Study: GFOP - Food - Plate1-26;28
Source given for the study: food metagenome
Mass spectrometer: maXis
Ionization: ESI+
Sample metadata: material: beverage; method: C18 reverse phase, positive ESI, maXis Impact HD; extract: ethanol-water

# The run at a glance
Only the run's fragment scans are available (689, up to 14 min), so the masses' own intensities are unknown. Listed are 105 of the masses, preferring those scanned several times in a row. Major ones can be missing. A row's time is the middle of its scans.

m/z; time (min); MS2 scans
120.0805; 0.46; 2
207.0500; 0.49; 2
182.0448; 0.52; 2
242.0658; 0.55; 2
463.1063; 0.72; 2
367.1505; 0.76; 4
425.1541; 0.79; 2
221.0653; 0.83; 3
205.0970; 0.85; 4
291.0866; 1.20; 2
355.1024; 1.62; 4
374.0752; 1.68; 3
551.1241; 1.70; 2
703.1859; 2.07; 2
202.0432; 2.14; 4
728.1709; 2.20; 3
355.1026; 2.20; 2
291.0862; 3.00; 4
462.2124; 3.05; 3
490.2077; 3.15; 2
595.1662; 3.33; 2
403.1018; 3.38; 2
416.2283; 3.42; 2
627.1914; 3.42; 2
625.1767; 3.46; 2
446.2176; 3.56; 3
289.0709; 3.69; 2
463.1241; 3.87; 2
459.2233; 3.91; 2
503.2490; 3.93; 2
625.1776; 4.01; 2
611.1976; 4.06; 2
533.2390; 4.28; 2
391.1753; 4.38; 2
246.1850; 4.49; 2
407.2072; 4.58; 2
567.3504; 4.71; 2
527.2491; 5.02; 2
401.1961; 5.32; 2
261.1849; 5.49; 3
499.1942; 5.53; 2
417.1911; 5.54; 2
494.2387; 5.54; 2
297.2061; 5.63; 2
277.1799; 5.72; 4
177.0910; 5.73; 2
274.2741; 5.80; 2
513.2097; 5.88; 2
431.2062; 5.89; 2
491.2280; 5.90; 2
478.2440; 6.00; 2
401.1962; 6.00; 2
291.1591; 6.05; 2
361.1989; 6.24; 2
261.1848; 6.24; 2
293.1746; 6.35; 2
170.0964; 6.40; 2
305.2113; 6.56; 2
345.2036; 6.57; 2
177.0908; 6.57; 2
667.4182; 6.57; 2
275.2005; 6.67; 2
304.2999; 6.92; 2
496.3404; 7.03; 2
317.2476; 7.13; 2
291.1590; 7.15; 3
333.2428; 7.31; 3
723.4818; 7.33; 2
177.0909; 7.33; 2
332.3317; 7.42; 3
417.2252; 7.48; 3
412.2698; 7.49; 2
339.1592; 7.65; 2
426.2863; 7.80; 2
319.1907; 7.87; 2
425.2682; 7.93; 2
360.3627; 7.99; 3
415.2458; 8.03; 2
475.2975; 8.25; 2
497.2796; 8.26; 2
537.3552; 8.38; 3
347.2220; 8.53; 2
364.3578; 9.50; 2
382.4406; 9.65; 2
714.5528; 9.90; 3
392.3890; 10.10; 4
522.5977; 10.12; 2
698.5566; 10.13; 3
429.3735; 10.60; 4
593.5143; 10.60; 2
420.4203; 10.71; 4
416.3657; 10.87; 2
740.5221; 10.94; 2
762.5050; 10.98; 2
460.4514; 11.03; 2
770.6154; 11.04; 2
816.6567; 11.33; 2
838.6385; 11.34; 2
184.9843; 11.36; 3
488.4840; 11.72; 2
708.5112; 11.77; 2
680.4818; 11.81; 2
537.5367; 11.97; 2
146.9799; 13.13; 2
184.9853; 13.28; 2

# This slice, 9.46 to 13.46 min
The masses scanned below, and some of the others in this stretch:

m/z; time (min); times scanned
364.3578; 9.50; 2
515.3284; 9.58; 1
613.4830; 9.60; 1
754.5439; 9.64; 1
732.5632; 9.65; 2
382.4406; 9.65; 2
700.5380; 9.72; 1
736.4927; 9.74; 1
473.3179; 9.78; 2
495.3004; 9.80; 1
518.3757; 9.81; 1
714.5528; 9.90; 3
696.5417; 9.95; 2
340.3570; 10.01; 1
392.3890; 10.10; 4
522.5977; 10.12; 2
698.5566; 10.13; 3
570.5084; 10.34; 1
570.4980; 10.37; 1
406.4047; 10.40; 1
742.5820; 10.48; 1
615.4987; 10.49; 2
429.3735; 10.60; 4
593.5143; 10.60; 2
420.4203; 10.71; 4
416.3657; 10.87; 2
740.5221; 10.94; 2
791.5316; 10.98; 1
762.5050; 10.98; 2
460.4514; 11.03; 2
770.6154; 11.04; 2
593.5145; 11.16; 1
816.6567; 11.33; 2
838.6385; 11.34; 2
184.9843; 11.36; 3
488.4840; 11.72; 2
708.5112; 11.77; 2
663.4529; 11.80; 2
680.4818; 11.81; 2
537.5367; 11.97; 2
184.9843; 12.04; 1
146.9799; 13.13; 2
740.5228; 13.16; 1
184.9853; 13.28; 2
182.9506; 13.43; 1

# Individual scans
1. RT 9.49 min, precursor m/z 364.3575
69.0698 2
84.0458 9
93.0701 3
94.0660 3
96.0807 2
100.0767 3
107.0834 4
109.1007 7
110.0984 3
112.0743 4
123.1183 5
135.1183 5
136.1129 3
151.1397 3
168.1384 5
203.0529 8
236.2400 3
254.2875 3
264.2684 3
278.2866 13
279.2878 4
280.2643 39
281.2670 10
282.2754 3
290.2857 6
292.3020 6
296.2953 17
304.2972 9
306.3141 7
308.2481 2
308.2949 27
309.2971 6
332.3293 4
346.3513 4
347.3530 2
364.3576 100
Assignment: Losses from the precursor: CH4O to 332.3293, C4H8 to 308.2949, C5H8 to 296.2953. Low-mass fragments fit 168.1384 C10H18NO+, 109.1007 C8H13+, 96.0807 C6H10N+, 93.0701 C7H9+, 69.0698 C5H9+.

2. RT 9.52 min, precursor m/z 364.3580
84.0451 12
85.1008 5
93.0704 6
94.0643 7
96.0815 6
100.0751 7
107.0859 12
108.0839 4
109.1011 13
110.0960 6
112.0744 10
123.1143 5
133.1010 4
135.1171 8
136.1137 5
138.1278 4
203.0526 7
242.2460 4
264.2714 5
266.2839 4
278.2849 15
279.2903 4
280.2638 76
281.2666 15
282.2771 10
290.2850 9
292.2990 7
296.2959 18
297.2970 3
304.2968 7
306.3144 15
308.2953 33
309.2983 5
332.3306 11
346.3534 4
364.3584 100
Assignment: Losses from the precursor: CH4O to 332.3306, C4H8 to 308.2953, C5H8 to 296.2959. Tentative formulas, best first: C24H46NO+ 0.65. Top candidate: [M+H]+ of C24H45NO. If C24H46NO+: assigned ions: 332.3306 C23H42N+, 308.2953 C20H38NO+, 306.3144 C21H40N+, 292.2990 C20H38N+, 280.2638 C18H34NO+, 278.2849 C19H36N+, 266.2839 C18H36N+, 138.1278 C9H16N+, 135.1171 C10H15+, 133.1010 C10H13+, 112.0744 C6H10NO+, 110.0960 C7H12N+, 109.1011 C8H13+, 107.0859 C8H11+, 100.0751 C5H10NO+, 96.0815 C6H10N+, 94.0643 C6H8N+, 93.0704 C7H9+, 85.1008 C6H13+, 84.0451 C4H6NO+.

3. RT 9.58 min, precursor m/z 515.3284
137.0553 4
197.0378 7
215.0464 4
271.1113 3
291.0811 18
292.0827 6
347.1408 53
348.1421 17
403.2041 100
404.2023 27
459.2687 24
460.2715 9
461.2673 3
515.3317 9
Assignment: Likely formula C31H47O4P ([M+H]+, ion C31H48O4P+). (p = 0.89).
Peaks:
  515.3317 precursor
  403.2041 C23H32O4P+
  347.1408 C19H24O4P+
  215.0464 C9H12O4P+
Possible structures for C31H47O4P [M+H]+ (probability):
  CC(=O)CP(=O)(Oc1ccc(C(C)(C)C)cc1C(C)(C)C)Oc1ccc(C(C)(C)C)cc1C(C)(C)C (in silico), p=6%
  CC(C)(C)c1cc2c(c(C(C)(C)C)c1)OP(=O)(O)Oc1c(cc(C(C)(C)C)cc1C(C)(C)C)CCC2, p=6%
  not listed, p=88%

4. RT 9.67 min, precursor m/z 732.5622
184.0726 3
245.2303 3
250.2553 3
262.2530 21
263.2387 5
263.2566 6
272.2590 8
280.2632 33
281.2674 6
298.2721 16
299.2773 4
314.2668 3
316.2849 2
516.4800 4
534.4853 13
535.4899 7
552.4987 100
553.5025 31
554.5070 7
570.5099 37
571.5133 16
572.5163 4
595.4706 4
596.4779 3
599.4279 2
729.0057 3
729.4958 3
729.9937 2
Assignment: Likely formula C40H77NO10 ([M+H]+, ion C40H78NO10+). (p = 0.99). Class: Sphingolipids.
Peaks:
  570.5099 C34H68NO5+
  552.4987 C34H66NO4+
  534.4853 C34H64NO3+
  298.2721 C18H36NO2+
  280.2632 C18H34NO+
  272.2590 C16H34NO2+
  262.2530 C18H32N+

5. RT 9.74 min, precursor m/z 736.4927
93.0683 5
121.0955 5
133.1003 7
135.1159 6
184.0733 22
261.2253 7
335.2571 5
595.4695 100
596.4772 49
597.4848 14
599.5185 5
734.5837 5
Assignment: Composition C41H71NO8P+; not identified further. (p = 1.00). Class: Glycerophospholipids.
Peaks:
  597.4848 C39H65O4+
  596.4772 C35H67NO4P+
  595.4695 C39H63O4+
  335.2571 C21H35O3+
  184.0733 C5H15NO4P+
  135.1159 C10H15+
  133.1003 C10H13+

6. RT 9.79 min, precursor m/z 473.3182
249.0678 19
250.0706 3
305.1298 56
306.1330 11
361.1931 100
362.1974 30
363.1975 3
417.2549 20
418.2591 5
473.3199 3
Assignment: Likely formula C29H45O3P ([M+H]+, ion C29H46O3P+). (p = 0.94). Class: Benzene and substituted derivatives.
Peaks:
  473.3199 precursor
  417.2549 C25H38O3P+
  361.1931 C21H30O3P+
  305.1298 C17H22O3P+
  249.0678 C13H14O3P+
Possible structures for C29H45O3P [M+H]+ (probability):
  CC(C)(C)c1ccc(OP(C)(=O)Oc2ccc(C(C)(C)C)cc2C(C)(C)C)c(C(C)(C)C)c1, p=25%
  bis(2,4-ditert-butylphenyl) methyl phosphite, COP(Oc1ccc(C(C)(C)C)cc1C(C)(C)C)Oc1ccc(C(C)(C)C)cc1C(C)(C)C, p=14%
  Cc1cc(C(C)(C)C)c(OP(O)Oc2ccc(C(C)(C)C)cc2C(C)(C)C)c(C(C)(C)C)c1, p=11%
  not listed, p=50%

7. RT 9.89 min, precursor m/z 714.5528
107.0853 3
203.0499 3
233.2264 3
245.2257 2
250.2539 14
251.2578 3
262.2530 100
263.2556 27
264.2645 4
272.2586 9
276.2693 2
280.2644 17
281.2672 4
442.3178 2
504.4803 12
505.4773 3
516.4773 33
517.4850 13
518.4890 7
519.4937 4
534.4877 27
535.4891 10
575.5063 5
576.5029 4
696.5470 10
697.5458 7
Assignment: A weak lead: HexCer 34:2;O3, C40H75NO9, [M+H]+. A better scan would help confirm this. (p = 0.90).
Peaks:
  534.4877 C34H64NO3+
  517.4850 C34H63NO2+•
  516.4773 C34H62NO2+
  272.2586 C16H34NO2+
  262.2530 C18H32N+

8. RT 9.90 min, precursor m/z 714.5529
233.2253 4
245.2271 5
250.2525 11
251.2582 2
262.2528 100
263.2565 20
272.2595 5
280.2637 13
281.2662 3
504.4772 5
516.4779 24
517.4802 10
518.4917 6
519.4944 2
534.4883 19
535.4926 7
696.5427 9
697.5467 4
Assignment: A weak lead: HexCer 34:2;O3, C40H75NO9, [M+H]+. (p = 0.53).
Peaks:
  534.4883 C34H64NO3+
  518.4917 C34H64NO2+
  516.4779 C34H62NO2+
  504.4772 C33H62NO2+
  280.2637 C18H34NO+
  262.2528 C18H32N+
  250.2525 C17H32N+
  233.2253 C17H29+

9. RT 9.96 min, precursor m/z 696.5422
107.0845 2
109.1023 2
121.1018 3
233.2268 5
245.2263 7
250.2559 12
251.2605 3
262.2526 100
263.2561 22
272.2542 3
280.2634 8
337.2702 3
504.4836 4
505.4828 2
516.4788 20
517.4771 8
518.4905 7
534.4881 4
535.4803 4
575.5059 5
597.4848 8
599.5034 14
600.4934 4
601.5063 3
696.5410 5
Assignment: Comes out with scan 7, and together they fit one molecule, C40H75NO9, as [M+H]+ there and [M+H-H2O]+ here. That would make the ion C40H74NO8+.
Peaks:
  696.5410 precursor
  599.5034 C39H67O4+
  597.4848 C39H65O4+
  518.4905 C34H64NO2+
  517.4771 C38H61+
  280.2634 C18H34NO+
  262.2526 C18H32N+
  245.2263 C18H29+
  233.2268 C17H29+

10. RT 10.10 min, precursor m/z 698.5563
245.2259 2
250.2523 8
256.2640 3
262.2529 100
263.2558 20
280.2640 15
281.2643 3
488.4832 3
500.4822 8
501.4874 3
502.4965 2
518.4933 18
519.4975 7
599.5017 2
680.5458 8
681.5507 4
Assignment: Likely formula C40H75NO8 ([M+H]+, ion C40H76NO8+). (p = 0.99). Class: Sphingolipids.
Peaks:
  680.5458 C40H74NO7+
  518.4933 C34H64NO2+
  500.4822 C34H62NO+
  280.2640 C18H34NO+
  262.2529 C18H32N+
  250.2523 C17H32N+

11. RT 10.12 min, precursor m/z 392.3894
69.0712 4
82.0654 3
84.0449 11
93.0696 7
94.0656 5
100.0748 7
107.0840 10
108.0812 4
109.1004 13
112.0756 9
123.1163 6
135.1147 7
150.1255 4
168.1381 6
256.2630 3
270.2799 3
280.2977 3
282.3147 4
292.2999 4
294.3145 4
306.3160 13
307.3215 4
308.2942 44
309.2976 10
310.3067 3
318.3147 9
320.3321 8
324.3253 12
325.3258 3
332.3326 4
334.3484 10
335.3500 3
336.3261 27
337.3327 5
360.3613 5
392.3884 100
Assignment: C26H50NO+ fits the precursor's mass; [M+H]+ of C26H49NO. Structure not assigned.
Peaks:
  392.3884 precursor
  360.3613 C25H46N+
  336.3261 C22H42NO+
  324.3253 C21H42NO+
  318.3147 C22H40N+
  308.2942 C20H38NO+
  306.3160 C21H40N+
  294.3145 C20H40N+
  292.2999 C20H38N+
  282.3147 C19H40N+
  256.2630 C16H34NO+
  168.1381 C10H18NO+
  123.1163 C9H15+
  112.0756 C6H10NO+
  109.1004 C8H13+
  108.0812 C7H10N+
  100.0748 C5H10NO+
  94.0656 C6H8N+
  93.0696 C7H9+
  84.0449 C4H6NO+
  82.0654 C5H8N+

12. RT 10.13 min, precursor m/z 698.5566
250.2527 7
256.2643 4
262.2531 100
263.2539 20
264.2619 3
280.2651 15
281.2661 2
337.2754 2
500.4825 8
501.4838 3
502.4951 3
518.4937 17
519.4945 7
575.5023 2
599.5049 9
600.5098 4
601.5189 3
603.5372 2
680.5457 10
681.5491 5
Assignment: Likely formula C40H75NO8 ([M+H]+, ion C40H76NO8+). (p = 0.98). Class: Sphingolipids.
Peaks:
  680.5457 C40H74NO7+
  518.4937 C34H64NO2+
  500.4825 C34H62NO+
  262.2531 C18H32N+
  250.2527 C17H32N+

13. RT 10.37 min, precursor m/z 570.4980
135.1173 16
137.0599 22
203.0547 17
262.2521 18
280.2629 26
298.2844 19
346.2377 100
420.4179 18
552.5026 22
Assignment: Low-mass fragments fit 137.0599 C8H9O2+, 135.1173 C10H15+.

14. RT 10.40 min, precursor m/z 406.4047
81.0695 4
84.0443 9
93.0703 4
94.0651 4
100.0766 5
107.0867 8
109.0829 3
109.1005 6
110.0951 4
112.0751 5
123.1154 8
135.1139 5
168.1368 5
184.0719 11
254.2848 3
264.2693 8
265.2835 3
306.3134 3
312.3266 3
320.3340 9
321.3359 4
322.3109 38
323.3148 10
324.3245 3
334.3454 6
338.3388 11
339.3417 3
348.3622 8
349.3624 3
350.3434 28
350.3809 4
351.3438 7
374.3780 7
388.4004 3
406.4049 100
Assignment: Losses from the precursor: CH4O to 374.3780. Low-mass fragments fit 109.1005 C8H13+, 94.0651 C6H8N+, 93.0703 C7H9+, 84.0443 C4H6NO+, 81.0695 C6H9+. Possible markers: 84.0443 (glutamate or glutamine fragment).

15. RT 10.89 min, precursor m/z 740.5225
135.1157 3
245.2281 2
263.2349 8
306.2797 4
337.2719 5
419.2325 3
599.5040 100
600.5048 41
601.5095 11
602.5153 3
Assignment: PE 36:4, C41H74NO8P, [M+H]+; phosphatidylethanolamine by its class-specific fragments.
Peaks:
  599.5040 C39H67O4+
  337.2719 C21H37O3+
  306.2797 C20H36NO+

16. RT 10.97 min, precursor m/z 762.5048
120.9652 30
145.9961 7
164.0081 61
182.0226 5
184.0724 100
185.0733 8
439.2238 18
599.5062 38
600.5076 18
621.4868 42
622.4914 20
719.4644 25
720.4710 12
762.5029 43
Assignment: Comes out with scan 15, and together they fit one molecule, C41H74NO8P, as [M+H]+ there and [M+Na]+ here. So this ion is probably C41H74NNaO8P+.
Peaks:
  762.5029 precursor
  720.4710 C39H70NaO8P+•
  439.2238 C23H36O6P+
  164.0081 C2H8NNaO4P+

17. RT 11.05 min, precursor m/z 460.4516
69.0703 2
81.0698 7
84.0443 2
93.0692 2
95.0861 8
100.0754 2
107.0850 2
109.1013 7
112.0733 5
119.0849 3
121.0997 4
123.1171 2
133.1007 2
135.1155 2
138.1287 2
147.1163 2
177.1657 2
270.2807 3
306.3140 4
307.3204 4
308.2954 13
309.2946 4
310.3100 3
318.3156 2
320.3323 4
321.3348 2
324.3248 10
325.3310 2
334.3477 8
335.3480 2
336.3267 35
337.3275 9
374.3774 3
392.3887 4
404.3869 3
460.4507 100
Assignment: Best ion formula, uncertain: C31H58NO+. (p = 0.53).
Peaks:
  460.4507 precursor
  404.3869 C27H50NO+
  392.3887 C26H50NO+
  374.3774 C26H48N+
  336.3267 C22H42NO+
  324.3248 C21H42NO+
  318.3156 C22H40N+
  310.3100 C20H40NO+
  308.2954 C20H38NO+
  306.3140 C21H40N+
  147.1163 C11H15+
  135.1155 C10H15+
  133.1007 C10H13+
  123.1171 C9H15+
  119.0849 C9H11+
  109.1013 C8H13+
  107.0850 C8H11+
  100.0754 C5H10NO+
  95.0861 C7H11+
  93.0692 C7H9+
  84.0443 C4H6NO+
  81.0698 C6H9+
  69.0703 C5H9+
Possible structures for C31H57NO [M+H]+ (probability):
  N-hexadecyl-3,7,11-trimethyldodeca-2,6,10-trienamide, CCCCCCCCCCCCCCCCNC(=O)C=C(C)CCC=C(C)CCC=C(C)C, p=11%
  not listed, p=89%

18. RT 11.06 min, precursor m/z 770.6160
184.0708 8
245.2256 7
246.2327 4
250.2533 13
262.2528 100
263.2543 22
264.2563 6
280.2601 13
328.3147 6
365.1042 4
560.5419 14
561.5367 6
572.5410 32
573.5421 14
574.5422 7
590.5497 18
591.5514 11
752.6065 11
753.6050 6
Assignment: Lipid HexCer 38:2;O3 (C44H83NO9, [M+H]+); chains and positions are not fixed. (p = 0.99).
Peaks:
  591.5514 C42H71O+
  590.5497 C38H72NO3+
  572.5410 C38H70NO2+
  561.5367 C41H69+
  262.2528 C18H32N+
  250.2533 C17H32N+
  245.2256 C18H29+

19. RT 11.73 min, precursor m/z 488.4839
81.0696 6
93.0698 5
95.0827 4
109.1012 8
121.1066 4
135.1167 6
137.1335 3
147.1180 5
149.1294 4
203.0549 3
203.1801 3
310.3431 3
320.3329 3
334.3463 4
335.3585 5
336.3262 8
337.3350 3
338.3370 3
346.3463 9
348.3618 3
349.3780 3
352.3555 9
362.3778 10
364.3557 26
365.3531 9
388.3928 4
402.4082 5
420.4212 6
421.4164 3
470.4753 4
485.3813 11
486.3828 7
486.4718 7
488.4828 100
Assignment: Losses from the precursor: C5H8 to 420.4212. Low-mass fragments fit 135.1167 C10H15+, 109.1012 C8H13+, 93.0698 C7H9+, 81.0696 C6H9+.

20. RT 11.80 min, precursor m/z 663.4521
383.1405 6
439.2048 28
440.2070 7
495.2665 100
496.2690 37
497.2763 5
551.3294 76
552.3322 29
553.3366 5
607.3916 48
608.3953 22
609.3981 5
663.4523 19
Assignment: [M+H]+, C42H63O4P, CC(C)(C)c1ccc(OP(=O)(Oc2ccc(C(C)(C)C)cc2C(C)(C)C)Oc2ccc(C(C)(C)C)cc2C(C)(C)C)c(C(C)(C)C)c1, Tris(2,4-di-tert-butylphenyl)phosphate [level 2].
Peaks:
  663.4523 precursor
  607.3916 C38H56O4P+
  551.3294 C34H48O4P+
  495.2665 C30H40O4P+
  383.1405 C22H24O4P+

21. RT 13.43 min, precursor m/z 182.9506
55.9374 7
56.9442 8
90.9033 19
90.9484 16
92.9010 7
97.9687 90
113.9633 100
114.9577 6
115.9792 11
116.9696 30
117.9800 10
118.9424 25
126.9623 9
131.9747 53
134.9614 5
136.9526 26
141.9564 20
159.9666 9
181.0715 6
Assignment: Likely inorganic or metal-containing ion. (p = 0.80)

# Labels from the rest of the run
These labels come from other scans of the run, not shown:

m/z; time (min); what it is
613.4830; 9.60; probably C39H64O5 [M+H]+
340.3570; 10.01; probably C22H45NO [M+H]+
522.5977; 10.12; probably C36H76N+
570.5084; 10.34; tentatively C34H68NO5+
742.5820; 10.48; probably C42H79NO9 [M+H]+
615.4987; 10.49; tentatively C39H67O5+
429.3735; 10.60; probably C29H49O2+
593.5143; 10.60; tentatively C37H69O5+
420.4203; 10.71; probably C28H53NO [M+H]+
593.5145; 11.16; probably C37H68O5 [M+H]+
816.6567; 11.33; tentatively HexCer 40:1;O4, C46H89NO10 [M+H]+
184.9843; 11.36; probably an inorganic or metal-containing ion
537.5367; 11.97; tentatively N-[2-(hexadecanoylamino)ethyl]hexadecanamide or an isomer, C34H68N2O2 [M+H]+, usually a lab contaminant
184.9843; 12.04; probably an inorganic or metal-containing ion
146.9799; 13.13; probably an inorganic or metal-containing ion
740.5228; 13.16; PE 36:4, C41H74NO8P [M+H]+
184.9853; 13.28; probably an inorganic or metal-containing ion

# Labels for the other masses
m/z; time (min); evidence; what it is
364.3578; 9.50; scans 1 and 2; unlabelled
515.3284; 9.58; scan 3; probably C31H47O4P [M+H]+
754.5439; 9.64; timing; probably [M+Na]+ of the molecule that gives 732.5632 (C40H77NO10)
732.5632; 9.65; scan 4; probably C40H77NO10 [M+H]+
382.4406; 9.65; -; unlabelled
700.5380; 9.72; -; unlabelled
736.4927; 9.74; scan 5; C41H71NO8P+
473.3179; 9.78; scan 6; probably C29H45O3P [M+H]+
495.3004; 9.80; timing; probably [M+Na]+ of the molecule that gives 473.3179 (C29H45O3P)
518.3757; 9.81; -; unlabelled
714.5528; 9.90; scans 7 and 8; tentatively HexCer 34:2;O3, C40H75NO9 [M+H]+
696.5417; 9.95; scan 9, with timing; probably [M+H-H2O]+ of the molecule that gives 714.5528 (tentatively HexCer 34:2;O3)
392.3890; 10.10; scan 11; probably C26H49NO [M+H]+
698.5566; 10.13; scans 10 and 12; probably C40H75NO8 [M+H]+
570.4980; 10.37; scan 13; unlabelled
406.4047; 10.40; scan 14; unlabelled
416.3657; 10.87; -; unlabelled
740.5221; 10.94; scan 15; PE 36:4, C41H74NO8P [M+H]+
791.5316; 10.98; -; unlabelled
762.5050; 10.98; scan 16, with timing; probably [M+Na]+ of the molecule that gives 740.5221 (PE 36:4)
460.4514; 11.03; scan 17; tentatively C31H58NO+
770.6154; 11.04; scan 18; HexCer 38:2;O3, C44H83NO9 [M+H]+
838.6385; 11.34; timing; probably [M+Na]+ of the molecule that gives 816.6567 (tentatively HexCer 40:1;O4)
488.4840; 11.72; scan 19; unlabelled
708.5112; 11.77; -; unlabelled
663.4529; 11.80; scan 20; putatively Tris(2,4-di-tert-butylphenyl)phosphate, C42H63O4P [M+H]+, usually a lab contaminant
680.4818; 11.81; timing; probably [M+NH4]+ of the molecule that gives 663.4529 (putatively Tris(2,4-di-tert-butylphenyl)phosphate), usually a lab contaminant
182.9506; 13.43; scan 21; probably an inorganic or metal-containing ion

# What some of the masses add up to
- At 9.65 min, 2 masses probably come from one molecule, C40H77NO10: 732.5632 [M+H]+ and 754.5439 [M+Na]+.
- At 9.78 min, 2 masses probably come from one molecule, C29H45O3P: 473.3179 [M+H]+ and 495.3004 [M+Na]+.
- At 9.90 min, 2 masses probably come from one molecule, tentatively HexCer 34:2;O3 (C40H75NO9): 714.5528 [M+H]+ and 696.5417 [M+H-H2O]+.
- At 10.94 min, 2 masses probably come from one molecule, PE 36:4 (C41H74NO8P): 740.5221 [M+H]+ and 762.5050 [M+Na]+.
- At 11.33 min, 2 masses probably come from one molecule, tentatively HexCer 40:1;O4 (C46H89NO10): 816.6567 [M+H]+ and 838.6385 [M+Na]+.
- At 11.80 min, 2 masses probably come from one molecule, putatively Tris(2,4-di-tert-butylphenyl)phosphate (C42H63O4P), usually a lab contaminant: 663.4529 [M+H]+ and 680.4818 [M+NH4]+.